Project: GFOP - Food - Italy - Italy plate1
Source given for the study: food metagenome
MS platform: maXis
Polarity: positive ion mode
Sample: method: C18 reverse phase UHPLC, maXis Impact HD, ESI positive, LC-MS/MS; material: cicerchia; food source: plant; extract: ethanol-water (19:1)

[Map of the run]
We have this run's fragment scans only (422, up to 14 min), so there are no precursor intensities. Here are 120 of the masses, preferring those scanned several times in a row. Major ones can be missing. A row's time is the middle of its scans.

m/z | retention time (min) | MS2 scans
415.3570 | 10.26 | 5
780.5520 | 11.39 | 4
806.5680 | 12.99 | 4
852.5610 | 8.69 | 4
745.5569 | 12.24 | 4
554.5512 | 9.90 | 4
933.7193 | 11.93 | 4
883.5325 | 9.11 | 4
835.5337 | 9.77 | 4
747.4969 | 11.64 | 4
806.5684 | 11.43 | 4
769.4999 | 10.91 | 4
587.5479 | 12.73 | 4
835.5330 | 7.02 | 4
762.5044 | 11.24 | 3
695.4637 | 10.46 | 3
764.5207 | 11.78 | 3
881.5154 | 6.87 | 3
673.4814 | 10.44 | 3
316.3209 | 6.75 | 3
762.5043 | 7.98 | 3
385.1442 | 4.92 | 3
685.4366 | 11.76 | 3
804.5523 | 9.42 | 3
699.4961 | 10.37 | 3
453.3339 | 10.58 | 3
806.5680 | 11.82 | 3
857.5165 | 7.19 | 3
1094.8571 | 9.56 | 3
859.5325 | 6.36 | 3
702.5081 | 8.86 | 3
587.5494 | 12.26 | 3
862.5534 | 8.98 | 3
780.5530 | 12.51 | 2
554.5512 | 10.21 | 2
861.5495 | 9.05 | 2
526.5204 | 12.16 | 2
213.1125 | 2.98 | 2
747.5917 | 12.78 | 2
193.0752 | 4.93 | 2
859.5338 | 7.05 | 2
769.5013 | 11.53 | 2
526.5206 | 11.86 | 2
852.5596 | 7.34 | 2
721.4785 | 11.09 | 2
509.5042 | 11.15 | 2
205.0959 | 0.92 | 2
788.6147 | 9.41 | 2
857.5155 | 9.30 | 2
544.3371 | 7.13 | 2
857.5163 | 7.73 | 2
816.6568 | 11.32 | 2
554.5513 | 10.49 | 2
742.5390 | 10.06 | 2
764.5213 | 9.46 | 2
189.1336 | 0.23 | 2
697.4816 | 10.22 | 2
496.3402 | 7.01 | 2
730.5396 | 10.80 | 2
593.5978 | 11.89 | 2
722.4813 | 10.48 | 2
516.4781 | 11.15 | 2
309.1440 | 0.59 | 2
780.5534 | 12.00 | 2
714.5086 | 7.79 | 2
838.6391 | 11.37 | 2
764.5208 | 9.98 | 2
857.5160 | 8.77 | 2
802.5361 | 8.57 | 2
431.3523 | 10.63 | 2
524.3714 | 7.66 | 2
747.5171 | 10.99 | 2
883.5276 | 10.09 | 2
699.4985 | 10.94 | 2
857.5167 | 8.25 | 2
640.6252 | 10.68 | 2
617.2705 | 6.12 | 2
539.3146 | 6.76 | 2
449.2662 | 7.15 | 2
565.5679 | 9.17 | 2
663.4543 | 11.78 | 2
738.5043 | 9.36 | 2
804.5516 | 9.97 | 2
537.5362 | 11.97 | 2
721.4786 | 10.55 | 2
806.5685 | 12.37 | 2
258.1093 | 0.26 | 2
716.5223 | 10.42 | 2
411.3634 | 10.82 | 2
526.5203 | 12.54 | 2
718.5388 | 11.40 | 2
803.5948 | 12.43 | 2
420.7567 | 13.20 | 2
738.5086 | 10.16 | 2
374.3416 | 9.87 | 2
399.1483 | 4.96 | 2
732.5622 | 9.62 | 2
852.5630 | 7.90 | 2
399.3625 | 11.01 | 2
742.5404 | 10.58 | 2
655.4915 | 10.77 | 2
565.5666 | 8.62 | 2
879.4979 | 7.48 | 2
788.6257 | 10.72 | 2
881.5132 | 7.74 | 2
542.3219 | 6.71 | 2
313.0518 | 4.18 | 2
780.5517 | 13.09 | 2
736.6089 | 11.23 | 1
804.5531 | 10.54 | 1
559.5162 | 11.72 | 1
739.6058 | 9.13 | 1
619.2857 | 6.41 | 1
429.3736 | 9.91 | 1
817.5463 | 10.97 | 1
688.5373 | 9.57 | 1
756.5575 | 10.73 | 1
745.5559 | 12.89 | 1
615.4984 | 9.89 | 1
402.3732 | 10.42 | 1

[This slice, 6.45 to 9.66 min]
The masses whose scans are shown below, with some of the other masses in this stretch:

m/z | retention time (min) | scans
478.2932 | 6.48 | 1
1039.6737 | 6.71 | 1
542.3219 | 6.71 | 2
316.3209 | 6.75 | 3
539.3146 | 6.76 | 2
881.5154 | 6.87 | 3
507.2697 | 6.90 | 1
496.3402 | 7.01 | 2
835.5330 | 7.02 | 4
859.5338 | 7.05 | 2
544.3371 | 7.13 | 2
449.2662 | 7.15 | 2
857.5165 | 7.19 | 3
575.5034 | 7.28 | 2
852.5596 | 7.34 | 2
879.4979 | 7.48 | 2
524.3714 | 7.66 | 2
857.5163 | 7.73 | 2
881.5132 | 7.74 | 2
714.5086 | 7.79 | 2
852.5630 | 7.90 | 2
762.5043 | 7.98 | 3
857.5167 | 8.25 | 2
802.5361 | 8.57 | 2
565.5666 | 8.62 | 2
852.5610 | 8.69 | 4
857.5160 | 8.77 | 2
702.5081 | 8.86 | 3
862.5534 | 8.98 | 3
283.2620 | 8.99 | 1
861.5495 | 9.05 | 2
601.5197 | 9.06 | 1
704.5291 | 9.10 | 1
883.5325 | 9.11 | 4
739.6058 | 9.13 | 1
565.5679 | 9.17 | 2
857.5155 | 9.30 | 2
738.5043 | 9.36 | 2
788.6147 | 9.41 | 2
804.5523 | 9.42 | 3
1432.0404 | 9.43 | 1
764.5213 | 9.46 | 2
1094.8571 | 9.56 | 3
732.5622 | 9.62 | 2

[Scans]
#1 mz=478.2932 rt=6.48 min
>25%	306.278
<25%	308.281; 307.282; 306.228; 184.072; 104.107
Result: [M+H]+ of C23H44NO7P; a weak lead is GP-NAE 18:2, CCCCCC=CCC=CCCCCCCCC(=O)NCCOP(=O)(O)OCC(O)CO or something close to it. Confidence 0.58. Likely class: Glycerophospholipids.
Annotated peaks:
- 306.278: C20H36NO+
- 184.072: C5H15NO4P+

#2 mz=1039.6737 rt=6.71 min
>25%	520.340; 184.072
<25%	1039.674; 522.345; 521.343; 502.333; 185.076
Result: Tentative composition C52H101N2O14P2+. Confidence 0.78. Likely class: Glycerophospholipids.
Annotated peaks:
- 1039.674: precursor
- 184.072: C5H15NO4P+

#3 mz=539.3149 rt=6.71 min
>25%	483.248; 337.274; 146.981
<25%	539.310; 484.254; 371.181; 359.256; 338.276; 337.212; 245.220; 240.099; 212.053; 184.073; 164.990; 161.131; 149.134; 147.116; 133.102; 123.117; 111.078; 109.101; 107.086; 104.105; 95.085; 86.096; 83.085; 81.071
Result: Neutral losses: C4H8 to 483.248. Fragments with one fitting formula: 86.096 C5H12N+. No formula scored well. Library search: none.

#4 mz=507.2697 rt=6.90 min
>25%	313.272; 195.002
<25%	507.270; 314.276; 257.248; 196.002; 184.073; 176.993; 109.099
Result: Likely the lipid LPG 16:0 (C22H45O9P, [M+Na]+). Confidence 0.86.
Annotated peaks:
- 507.270: precursor
- 313.272: C19H37O3+
- 257.248: C16H33O2+
- 195.002: C3H9NaO6P+

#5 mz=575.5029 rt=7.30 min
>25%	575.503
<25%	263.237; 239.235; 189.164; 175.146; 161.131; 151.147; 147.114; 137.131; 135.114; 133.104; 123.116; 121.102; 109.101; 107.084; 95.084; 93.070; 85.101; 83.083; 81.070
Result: Tentative composition C37H67O4+. Confidence 0.56.
Annotated peaks:
- 575.503: precursor
- 263.237: C18H31O+
- 239.235: C16H31O+
- 189.164: C14H21+
- 161.131: C12H17+
- 151.147: C11H19+
- 137.131: C10H17+
- 123.116: C9H15+
- 109.101: C8H13+
- 95.084: C7H11+
- 93.070: C7H9+
- 85.101: C6H13+
- 81.070: C6H9+

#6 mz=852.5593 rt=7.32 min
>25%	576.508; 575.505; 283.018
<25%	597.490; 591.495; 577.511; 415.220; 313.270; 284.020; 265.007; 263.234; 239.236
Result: Tentative composition C43H83NO13P+. Confidence 0.54.

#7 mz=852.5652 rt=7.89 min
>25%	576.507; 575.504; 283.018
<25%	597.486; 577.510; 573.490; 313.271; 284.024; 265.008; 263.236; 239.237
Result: Tentative composition C43H83NO13P+. Confidence 0.54.

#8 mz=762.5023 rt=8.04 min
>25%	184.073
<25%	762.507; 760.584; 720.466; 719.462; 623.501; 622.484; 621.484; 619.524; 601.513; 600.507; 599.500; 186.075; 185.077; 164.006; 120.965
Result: Tentative composition C41H74NNaO8P+. Confidence 0.74. Likely class: Glycerophospholipids.
Annotated peaks:
- 762.507: precursor
- 719.462: C39H69NaO8P+ (loss of C2H5N)
- 164.006: C2H8NNaO4P+

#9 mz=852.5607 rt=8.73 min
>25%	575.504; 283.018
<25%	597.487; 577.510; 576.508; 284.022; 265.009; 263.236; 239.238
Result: Tentative composition C43H83NO13P+.

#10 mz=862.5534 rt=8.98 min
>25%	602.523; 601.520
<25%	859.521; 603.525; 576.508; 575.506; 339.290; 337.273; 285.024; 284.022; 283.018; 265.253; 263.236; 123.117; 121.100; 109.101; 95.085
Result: Likely the lipid PI 36:3 (C45H81O13P, [M+H]+). What was isolated is the M+1 isotope of that ion. Confidence 0.75.

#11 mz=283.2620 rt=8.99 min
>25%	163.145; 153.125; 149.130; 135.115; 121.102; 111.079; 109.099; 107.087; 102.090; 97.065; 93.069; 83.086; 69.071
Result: Composition C18H35O2+; not identified further. This scan alone may not settle the call.

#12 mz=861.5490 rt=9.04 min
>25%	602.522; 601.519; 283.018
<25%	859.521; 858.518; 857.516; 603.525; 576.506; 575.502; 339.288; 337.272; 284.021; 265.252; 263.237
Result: C45H82O13P+; most likely C45H81O13P as [M+H]+. No structure assigned. Confidence 0.84.
Annotated peaks:
- 601.519: C39H69O4+
- 575.502: C37H67O4+
- 283.018: C8H12O9P+
- 265.252: C18H33O+
- 263.237: C18H31O+

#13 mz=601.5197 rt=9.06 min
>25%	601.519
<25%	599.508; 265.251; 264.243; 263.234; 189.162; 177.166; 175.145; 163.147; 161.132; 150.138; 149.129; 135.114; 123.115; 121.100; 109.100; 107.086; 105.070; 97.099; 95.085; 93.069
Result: C39H69O4+; most likely C39H70O5 as [M+H-H2O]+. No structure assigned. Confidence 0.79.
Annotated peaks:
- 601.519: precursor
- 265.251: C18H33O+
- 189.162: C14H21+
- 163.147: C12H19+
- 161.132: C12H17+
- 123.115: C9H15+
- 121.100: C9H13+
- 109.100: C8H13+
- 107.086: C8H11+
- 105.070: C8H9+
- 95.085: C7H11+
- 93.069: C7H9+

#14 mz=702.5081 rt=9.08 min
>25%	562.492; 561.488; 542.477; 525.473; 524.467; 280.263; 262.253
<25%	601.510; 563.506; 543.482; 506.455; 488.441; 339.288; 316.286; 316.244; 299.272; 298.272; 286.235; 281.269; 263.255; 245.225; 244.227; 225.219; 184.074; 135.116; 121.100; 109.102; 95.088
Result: Tentative composition C38H73NO8P+. Confidence 0.76. Likely class: Glycerophospholipids.
Annotated peaks:
- 561.488: C36H65O4+
- 542.477: C32H64NO5+
- 524.467: C32H62NO4+
- 506.455: C32H60NO3+
- 339.288: C21H39O3+
- 298.272: C18H36NO2+
- 286.235: C16H32NO3+
- 280.263: C18H34NO+
- 262.253: C18H32N+
- 245.225: C18H29+
- 244.227: C14H30NO2+
- 135.116: C10H15+

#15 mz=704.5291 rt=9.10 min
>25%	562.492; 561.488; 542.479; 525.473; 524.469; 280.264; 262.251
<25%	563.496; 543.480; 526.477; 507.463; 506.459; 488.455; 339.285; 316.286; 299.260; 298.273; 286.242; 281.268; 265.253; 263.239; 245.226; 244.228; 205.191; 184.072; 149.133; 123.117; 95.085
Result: Tentatively the lipid HexCer 32:1;O4 (C38H73NO10, [M+H]+). Confidence 0.64.
Annotated peaks:
- 561.488: C36H65O4+
- 542.479: C32H64NO5+
- 524.469: C32H62NO4+
- 506.459: C32H60NO3+
- 316.286: C18H38NO3+
- 298.273: C18H36NO2+
- 280.264: C18H34NO+
- 265.253: C18H33O+
- 262.251: C18H32N+
- 245.226: C18H29+
- 244.228: C14H30NO2+
- 123.117: C9H15+
- 95.085: C7H11+

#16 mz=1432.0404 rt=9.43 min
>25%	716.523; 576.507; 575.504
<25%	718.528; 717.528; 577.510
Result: Composition C78H149N2O16P2+; not identified further. Another ion of the same compound would help confirm this. Some main peaks are unassigned, so the spectrum may be mixed.

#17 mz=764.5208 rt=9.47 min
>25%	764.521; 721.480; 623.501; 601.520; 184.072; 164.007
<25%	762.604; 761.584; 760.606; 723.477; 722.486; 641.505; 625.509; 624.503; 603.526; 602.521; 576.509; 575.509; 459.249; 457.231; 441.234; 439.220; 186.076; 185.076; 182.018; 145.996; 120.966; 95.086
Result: Composition C41H76NNaO8P+; not identified further. Confidence 0.98. Likely class: Glycerophospholipids.
Annotated peaks:
- 764.521: precursor
- 721.480: C39H71NaO8P+ (loss of C2H5N)
- 601.520: C39H69O4+
- 182.018: C2H10NNaO5P+
- 164.007: C2H8NNaO4P+

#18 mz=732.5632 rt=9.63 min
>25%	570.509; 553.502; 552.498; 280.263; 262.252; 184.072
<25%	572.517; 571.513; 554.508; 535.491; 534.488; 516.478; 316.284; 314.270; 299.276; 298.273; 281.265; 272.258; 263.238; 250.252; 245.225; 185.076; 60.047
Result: Neutral losses: C6H10O5 to 570.509, C6H12O6 to 552.498. No formula scored well. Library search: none.

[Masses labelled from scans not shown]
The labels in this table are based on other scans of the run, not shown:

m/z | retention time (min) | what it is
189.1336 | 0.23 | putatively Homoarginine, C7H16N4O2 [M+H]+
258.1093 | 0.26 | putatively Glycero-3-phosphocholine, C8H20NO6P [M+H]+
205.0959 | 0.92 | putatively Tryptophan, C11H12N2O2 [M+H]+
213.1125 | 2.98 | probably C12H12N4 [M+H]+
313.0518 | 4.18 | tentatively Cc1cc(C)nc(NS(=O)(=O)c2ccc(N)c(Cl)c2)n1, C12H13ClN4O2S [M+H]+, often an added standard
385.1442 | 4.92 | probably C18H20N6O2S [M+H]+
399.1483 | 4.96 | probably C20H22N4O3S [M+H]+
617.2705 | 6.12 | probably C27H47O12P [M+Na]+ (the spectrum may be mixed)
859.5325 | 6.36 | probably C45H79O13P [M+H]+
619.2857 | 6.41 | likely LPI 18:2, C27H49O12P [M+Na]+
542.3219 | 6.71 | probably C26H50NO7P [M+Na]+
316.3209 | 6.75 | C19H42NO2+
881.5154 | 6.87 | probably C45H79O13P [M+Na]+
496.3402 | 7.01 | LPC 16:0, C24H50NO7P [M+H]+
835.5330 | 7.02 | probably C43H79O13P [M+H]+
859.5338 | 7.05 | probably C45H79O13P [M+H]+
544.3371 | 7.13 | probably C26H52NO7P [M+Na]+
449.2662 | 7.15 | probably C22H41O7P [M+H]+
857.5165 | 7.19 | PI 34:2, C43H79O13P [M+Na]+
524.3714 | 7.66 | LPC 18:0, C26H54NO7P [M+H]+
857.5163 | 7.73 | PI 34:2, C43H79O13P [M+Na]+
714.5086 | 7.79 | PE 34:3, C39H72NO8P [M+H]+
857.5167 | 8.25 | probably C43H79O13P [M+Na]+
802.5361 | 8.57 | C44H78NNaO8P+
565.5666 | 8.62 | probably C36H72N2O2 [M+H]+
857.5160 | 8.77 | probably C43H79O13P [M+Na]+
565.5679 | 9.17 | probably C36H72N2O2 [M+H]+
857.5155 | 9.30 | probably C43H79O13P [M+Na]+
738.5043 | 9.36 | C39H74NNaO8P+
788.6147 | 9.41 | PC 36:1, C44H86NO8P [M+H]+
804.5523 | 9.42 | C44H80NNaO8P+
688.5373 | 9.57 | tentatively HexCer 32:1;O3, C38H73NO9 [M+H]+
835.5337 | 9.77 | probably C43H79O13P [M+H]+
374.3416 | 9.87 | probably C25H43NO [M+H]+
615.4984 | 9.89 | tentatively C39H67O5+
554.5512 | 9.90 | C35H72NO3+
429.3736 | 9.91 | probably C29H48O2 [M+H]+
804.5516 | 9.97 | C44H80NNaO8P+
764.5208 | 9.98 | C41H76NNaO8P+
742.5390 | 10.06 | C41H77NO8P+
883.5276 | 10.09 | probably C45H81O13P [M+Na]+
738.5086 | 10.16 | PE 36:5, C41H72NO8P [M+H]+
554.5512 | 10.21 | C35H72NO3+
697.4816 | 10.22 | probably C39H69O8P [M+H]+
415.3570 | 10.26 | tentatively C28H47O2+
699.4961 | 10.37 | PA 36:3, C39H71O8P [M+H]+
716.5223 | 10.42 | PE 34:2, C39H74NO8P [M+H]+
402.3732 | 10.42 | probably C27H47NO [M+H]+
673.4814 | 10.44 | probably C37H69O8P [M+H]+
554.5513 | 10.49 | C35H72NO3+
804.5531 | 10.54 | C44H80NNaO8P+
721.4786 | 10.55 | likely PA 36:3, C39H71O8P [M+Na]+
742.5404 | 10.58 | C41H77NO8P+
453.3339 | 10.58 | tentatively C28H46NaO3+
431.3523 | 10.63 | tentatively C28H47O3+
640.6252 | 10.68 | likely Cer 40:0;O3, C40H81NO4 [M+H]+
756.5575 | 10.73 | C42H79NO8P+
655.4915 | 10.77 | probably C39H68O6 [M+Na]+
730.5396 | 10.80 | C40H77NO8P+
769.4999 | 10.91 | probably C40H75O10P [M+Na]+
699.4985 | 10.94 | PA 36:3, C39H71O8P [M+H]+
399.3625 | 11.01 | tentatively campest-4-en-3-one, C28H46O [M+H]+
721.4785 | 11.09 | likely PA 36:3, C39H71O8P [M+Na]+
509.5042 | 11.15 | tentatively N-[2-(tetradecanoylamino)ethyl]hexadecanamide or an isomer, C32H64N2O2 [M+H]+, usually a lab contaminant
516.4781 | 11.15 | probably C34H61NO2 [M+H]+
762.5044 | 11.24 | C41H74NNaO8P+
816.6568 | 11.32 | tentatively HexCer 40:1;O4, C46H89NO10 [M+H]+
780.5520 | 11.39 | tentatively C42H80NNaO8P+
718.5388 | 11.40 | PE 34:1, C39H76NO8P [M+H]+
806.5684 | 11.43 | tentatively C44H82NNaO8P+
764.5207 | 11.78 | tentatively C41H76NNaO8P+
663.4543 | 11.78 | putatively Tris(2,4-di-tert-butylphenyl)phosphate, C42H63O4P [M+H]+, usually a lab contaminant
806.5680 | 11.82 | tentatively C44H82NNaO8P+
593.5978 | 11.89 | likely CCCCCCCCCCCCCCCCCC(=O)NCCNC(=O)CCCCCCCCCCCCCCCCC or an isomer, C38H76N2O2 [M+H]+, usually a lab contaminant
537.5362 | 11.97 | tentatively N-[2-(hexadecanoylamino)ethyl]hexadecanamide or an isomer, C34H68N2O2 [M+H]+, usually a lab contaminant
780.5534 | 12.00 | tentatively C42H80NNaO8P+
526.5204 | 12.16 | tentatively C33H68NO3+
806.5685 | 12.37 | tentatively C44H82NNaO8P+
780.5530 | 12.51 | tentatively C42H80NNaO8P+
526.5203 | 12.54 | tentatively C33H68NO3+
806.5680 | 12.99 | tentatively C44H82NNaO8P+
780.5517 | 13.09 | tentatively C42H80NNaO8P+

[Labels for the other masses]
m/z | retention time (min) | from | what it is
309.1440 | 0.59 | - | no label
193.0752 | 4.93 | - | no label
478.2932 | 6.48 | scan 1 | tentatively GP-NAE 18:2 or an isomer, C23H44NO7P [M+H]+
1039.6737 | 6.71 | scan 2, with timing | probably [2M+H]+ of the molecule that gives 542.3219 (C26H50NO7P)
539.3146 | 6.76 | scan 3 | no label
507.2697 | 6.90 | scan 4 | likely LPG 16:0, C22H45O9P [M+Na]+
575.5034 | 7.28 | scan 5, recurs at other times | tentatively C37H67O4+ (perhaps background, or a peak's tail)
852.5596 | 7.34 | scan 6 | tentatively C43H83NO13P+
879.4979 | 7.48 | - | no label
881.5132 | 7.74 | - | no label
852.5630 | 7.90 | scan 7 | tentatively C43H83NO13P+
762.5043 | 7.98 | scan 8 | tentatively C41H74NNaO8P+
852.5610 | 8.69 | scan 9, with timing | probably [M+NH4]+ of the molecule that gives 857.5160 (C43H79O13P)
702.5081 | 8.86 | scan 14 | tentatively C38H73NO8P+
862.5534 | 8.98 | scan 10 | perhaps an isotope peak of C45H82O13P+
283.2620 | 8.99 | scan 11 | probably C18H35O2+
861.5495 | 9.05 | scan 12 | probably C45H81O13P [M+H]+
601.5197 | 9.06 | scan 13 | probably C39H70O5 [M+H-H2O]+
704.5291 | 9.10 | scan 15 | tentatively HexCer 32:1;O4, C38H73NO10 [M+H]+
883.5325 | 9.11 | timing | probably [M+Na]+ of the molecule that gives 861.5495 (C45H81O13P)
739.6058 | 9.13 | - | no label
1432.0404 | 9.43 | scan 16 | probably C78H149N2O16P2+ (the spectrum may be mixed)
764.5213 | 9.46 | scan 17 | C41H76NNaO8P+
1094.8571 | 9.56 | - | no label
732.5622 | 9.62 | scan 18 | no label
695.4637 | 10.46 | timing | probably [M+Na]+ of the molecule that gives 673.4814 (C37H69O8P)
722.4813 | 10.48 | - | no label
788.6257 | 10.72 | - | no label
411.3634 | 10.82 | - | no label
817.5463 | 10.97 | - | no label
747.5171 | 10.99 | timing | probably [M+H]+ of the molecule that gives 769.4999 (C40H75O10P)
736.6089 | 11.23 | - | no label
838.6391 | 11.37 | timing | probably [M+Na]+ of the molecule that gives 816.6568 (tentatively HexCer 40:1;O4)
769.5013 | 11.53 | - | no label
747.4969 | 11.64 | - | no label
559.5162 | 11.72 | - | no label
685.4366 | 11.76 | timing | probably [M+Na]+ of the molecule that gives 663.4543 (putatively Tris(2,4-di-tert-butylphenyl)phosphate), usually a lab contaminant
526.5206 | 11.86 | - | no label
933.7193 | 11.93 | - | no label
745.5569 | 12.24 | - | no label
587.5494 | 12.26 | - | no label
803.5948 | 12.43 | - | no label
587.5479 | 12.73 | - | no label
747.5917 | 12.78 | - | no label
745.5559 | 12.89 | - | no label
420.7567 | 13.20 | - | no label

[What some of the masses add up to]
- At 6.71 min, 2 masses probably come from one molecule, C26H50NO7P: 542.3219 [M+Na]+ and 1039.6737 [2M+H]+.
- At 8.77 min, 2 masses probably come from one molecule, C43H79O13P: 857.5160 [M+Na]+ and 852.5610 [M+NH4]+.
- At 9.05 min, 2 masses probably come from one molecule, C45H81O13P: 861.5495 [M+H]+ and 883.5325 [M+Na]+.
- At 10.44 min, 2 masses probably come from one molecule, C37H69O8P: 673.4814 [M+H]+ and 695.4637 [M+Na]+.
- At 10.91 min, 2 masses probably come from one molecule, C40H75O10P: 769.4999 [M+Na]+ and 747.5171 [M+H]+.
- At 11.32 min, 2 masses probably come from one molecule, tentatively HexCer 40:1;O4 (C46H89NO10): 816.6568 [M+H]+ and 838.6391 [M+Na]+.
- At 11.78 min, 2 masses probably come from one molecule, putatively Tris(2,4-di-tert-butylphenyl)phosphate (C42H63O4P), usually a lab contaminant: 663.4543 [M+H]+ and 685.4366 [M+Na]+.